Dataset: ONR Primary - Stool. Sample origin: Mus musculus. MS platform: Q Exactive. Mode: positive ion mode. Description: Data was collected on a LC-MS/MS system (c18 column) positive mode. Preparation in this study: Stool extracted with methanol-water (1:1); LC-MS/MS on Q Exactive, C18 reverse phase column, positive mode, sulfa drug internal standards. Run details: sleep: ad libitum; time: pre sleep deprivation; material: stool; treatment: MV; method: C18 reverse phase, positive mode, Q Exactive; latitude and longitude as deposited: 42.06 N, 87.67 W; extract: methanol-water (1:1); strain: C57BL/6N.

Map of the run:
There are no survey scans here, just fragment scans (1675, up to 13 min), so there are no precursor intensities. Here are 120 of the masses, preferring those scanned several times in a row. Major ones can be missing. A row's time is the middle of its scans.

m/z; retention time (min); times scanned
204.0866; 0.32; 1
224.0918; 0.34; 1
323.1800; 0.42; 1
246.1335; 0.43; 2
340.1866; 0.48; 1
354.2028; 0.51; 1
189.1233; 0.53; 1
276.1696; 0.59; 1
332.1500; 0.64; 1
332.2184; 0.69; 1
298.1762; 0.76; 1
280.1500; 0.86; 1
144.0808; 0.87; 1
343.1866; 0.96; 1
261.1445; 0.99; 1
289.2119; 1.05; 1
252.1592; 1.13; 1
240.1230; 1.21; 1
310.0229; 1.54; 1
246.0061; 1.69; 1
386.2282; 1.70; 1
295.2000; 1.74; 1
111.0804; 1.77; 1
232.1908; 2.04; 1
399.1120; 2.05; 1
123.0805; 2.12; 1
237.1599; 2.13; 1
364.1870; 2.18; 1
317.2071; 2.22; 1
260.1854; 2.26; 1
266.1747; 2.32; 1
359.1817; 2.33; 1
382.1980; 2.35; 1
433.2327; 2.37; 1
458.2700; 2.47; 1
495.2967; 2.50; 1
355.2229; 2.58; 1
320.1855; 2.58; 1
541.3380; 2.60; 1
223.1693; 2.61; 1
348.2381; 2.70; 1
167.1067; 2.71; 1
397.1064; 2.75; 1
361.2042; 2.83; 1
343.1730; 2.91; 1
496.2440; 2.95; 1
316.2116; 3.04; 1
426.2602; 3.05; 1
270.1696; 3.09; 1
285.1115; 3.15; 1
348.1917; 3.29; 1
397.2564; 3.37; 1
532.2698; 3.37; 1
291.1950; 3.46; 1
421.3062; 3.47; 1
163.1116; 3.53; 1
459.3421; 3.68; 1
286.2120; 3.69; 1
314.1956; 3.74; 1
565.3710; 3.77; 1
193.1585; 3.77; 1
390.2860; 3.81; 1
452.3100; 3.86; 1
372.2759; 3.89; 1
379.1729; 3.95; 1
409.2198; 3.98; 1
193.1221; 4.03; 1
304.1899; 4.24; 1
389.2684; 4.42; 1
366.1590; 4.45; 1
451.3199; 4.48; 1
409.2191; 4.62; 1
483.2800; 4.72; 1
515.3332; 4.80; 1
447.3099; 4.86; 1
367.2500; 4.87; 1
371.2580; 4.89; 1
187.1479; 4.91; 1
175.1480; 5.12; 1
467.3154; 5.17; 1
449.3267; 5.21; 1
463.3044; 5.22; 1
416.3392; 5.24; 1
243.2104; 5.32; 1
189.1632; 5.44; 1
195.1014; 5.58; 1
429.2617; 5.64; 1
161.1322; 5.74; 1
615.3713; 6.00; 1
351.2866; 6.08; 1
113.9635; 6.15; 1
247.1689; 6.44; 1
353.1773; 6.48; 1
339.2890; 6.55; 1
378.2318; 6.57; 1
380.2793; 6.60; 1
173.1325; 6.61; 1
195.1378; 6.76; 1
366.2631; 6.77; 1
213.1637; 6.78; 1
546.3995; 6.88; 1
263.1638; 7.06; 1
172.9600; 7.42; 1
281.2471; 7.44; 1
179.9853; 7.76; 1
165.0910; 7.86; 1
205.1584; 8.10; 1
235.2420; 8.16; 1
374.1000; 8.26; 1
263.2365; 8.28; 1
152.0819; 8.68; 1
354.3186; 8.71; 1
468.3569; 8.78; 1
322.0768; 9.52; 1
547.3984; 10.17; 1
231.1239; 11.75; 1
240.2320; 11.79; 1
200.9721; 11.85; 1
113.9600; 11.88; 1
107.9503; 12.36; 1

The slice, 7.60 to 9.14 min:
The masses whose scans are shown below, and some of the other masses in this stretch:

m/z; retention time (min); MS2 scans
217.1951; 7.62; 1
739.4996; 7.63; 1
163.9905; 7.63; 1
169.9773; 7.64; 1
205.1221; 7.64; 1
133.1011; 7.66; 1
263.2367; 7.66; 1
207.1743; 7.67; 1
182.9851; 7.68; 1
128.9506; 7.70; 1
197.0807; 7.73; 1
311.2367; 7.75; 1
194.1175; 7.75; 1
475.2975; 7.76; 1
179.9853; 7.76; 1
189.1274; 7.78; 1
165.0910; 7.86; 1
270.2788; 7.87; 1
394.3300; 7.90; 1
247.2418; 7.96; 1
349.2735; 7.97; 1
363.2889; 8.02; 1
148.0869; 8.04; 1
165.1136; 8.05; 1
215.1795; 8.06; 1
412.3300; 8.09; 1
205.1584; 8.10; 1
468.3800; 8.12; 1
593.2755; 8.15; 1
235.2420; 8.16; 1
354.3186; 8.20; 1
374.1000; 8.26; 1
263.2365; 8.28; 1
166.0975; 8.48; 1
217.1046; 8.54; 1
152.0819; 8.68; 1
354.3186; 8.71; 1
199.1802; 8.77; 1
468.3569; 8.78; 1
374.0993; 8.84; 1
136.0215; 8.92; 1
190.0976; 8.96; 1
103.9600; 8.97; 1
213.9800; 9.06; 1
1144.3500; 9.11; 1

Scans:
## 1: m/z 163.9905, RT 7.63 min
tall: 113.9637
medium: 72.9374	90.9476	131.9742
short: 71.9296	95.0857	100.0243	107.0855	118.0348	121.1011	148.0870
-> Reads as inorganic or metal-containing ion.

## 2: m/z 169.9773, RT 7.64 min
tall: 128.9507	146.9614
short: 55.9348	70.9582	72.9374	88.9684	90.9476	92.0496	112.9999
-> Reads as inorganic or metal-containing ion.

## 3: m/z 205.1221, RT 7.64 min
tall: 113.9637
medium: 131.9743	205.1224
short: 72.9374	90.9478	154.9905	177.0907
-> Reads as inorganic or metal-containing ion.

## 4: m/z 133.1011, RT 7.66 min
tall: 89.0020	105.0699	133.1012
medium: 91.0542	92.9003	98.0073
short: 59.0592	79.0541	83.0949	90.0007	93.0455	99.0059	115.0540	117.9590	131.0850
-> Ion formula C10H13+; adduct and structure open.

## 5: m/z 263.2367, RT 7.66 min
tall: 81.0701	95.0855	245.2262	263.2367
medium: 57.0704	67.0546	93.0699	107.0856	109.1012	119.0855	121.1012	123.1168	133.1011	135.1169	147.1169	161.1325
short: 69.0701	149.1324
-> Ion formula C18H31O+; adduct and structure open. Likely class: Fatty Acyls.
Peak assignments:
57.0704: C4H9+
67.0546: C5H7+
69.0701: C5H9+
81.0701: C6H9+
93.0699: C7H9+
95.0855: C7H11+
107.0856: C8H11+
109.1012: C8H13+
119.0855: C9H11+
121.1012: C9H13+
123.1168: C9H15+
133.1011: C10H13+
135.1169: C10H15+
147.1169: C11H15+
149.1324: C11H17+
161.1325: C12H17+
245.2262: C18H29+ (H2O lost)
263.2367: C18H31O+ (precursor)

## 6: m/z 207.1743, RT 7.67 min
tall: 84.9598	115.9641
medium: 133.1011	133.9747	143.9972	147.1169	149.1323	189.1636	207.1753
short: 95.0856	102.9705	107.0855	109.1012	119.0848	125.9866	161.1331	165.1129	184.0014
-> Ion formula C14H23O+; adduct and structure open. Much of the strong signal is not assigned to this ion.

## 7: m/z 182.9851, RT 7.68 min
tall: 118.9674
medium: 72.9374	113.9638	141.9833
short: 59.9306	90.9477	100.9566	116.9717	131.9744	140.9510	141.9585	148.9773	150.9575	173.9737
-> Reads as inorganic or metal-containing ion.

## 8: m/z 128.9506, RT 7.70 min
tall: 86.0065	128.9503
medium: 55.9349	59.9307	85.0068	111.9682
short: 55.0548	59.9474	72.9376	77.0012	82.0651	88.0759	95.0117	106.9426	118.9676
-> Reads as inorganic or metal-containing ion. This scan alone may not settle the call.

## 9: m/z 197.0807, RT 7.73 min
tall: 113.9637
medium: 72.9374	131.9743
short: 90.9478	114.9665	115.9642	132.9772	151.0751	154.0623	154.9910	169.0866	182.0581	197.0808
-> C10H13O4+; most likely C10H12O4 as [M+H]+. No structure assigned. Much of the strong signal is not assigned to this ion.

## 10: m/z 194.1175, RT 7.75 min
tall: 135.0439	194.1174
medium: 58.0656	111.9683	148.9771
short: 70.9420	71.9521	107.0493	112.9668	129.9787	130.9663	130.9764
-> Tentatively (4-carboxyphenyl)methyl-trimethylazanium, C[N+](C)(C)Cc1ccc(C(=O)O)cc1 (C11H16NO2, [M]+).

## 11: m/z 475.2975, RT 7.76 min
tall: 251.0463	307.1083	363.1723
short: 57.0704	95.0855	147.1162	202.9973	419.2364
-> Tentatively bis(2,4-ditert-butylphenyl) hydrogen phosphate, CC(C)(C)c1ccc(OP(=O)(O)Oc2ccc(C(C)(C)C)cc2C(C)(C)C)c(C(C)(C)C)c1 (C28H43O4P, [M+H]+).
Candidates for C28H43O4P [M+H]+, with the chance of each:
bis(2,4-ditert-butylphenyl) hydrogen phosphate, CC(C)(C)c1ccc(OP(=O)(O)Oc2ccc(C(C)(C)C)cc2C(C)(C)C)c(C(C)(C)C)c1 58%
not listed 42%
Peak assignments:
57.0704: C4H9+
95.0855: C7H11+
147.1162: C11H15+
251.0463: C12H12O4P+
307.1083: C16H20O4P+
363.1723: C20H28O4P+
419.2364: C24H36O4P+ (C4H8 lost)

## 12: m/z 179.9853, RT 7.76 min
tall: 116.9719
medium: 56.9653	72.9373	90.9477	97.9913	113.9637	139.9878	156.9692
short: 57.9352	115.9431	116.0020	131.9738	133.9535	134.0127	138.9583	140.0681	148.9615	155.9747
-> Reads as inorganic or metal-containing ion.

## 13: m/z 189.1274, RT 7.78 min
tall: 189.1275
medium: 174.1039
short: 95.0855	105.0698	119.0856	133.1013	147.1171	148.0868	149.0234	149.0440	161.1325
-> Best ion formula, uncertain: C13H17O+.
Peak assignments:
95.0855: C7H11+ (C6H6O lost)
105.0698: C8H9+ (C5H8O lost)
119.0856: C9H11+ (C4H6O lost)
133.1013: C10H13+ (C3H4O lost)
147.1171: C11H15+ (C2H2O lost)
161.1325: C12H17+ (CO lost)
174.1039: C12H14O+•
189.1275: C13H17O+ (precursor)

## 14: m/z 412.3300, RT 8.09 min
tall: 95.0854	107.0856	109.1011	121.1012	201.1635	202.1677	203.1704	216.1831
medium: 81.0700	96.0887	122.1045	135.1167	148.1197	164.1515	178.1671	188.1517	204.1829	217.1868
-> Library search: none. Formula: undetermined. Small ions: 135.1167 C10H15+, 121.1012 C9H13+, 109.1011 C8H13+, 107.0856 C8H11+, 95.0854 C7H11+, 81.0700 C6H9+.

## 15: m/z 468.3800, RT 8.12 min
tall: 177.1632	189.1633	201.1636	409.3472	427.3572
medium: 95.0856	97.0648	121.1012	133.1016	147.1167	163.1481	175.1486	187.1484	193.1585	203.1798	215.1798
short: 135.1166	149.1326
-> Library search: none. Formula: undetermined. Small ions: 163.1481 C12H19+, 149.1326 C11H17+, 147.1167 C11H15+, 135.1166 C10H15+, 133.1016 C10H13+, 121.1012 C9H13+, 97.0648 C6H9O+, 95.0856 C7H11+.

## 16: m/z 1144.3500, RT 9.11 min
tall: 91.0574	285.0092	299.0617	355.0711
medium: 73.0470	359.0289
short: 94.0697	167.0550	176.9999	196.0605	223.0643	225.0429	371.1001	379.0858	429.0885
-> Reads as siloxane background ion.

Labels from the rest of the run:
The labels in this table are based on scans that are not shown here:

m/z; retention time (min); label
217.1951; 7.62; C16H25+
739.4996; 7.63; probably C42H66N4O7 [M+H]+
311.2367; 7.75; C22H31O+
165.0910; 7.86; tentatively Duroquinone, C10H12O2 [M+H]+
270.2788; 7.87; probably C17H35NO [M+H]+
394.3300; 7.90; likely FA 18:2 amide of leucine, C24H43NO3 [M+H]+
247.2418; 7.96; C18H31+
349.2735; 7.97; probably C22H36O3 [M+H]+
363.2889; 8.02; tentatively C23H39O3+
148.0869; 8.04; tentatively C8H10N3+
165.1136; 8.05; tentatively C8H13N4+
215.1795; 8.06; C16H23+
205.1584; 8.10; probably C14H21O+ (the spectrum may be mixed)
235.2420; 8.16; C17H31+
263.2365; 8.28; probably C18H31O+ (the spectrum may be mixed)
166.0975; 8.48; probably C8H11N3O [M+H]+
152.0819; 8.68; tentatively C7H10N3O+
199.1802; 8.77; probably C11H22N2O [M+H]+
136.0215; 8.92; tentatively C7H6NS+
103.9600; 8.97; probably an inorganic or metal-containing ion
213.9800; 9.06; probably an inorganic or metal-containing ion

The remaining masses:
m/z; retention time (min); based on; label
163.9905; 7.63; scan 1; probably an inorganic or metal-containing ion
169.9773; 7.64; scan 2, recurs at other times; probably an inorganic or metal-containing ion (perhaps background, or a peak's tail)
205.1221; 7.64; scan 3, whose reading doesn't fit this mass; not assigned
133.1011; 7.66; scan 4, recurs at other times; probably C10H13+ (perhaps background, or a peak's tail)
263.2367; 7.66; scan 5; C18H31O+
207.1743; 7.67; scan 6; probably C14H23O+ (the spectrum may be mixed)
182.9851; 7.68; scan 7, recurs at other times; probably an inorganic or metal-containing ion (perhaps background, or a peak's tail)
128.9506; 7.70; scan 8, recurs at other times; probably an inorganic or metal-containing ion (perhaps background, or a peak's tail)
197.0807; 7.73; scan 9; probably C10H12O4 [M+H]+ (the spectrum may be mixed)
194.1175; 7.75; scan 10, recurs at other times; tentatively (4-carboxyphenyl)methyl-trimethylazanium, C11H16NO2 [M]+, usually a lab contaminant (perhaps background, or a peak's tail)
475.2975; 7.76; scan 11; tentatively bis(2,4-ditert-butylphenyl) hydrogen phosphate, C28H43O4P [M+H]+, usually a lab contaminant
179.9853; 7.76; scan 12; probably an inorganic or metal-containing ion
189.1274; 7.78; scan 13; tentatively C13H17O+
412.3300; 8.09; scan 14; not assigned
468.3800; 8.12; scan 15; not assigned
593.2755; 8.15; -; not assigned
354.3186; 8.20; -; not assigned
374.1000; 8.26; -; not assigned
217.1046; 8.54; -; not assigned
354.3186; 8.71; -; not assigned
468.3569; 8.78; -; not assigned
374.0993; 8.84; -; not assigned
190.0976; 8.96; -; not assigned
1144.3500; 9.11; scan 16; probably a siloxane background ion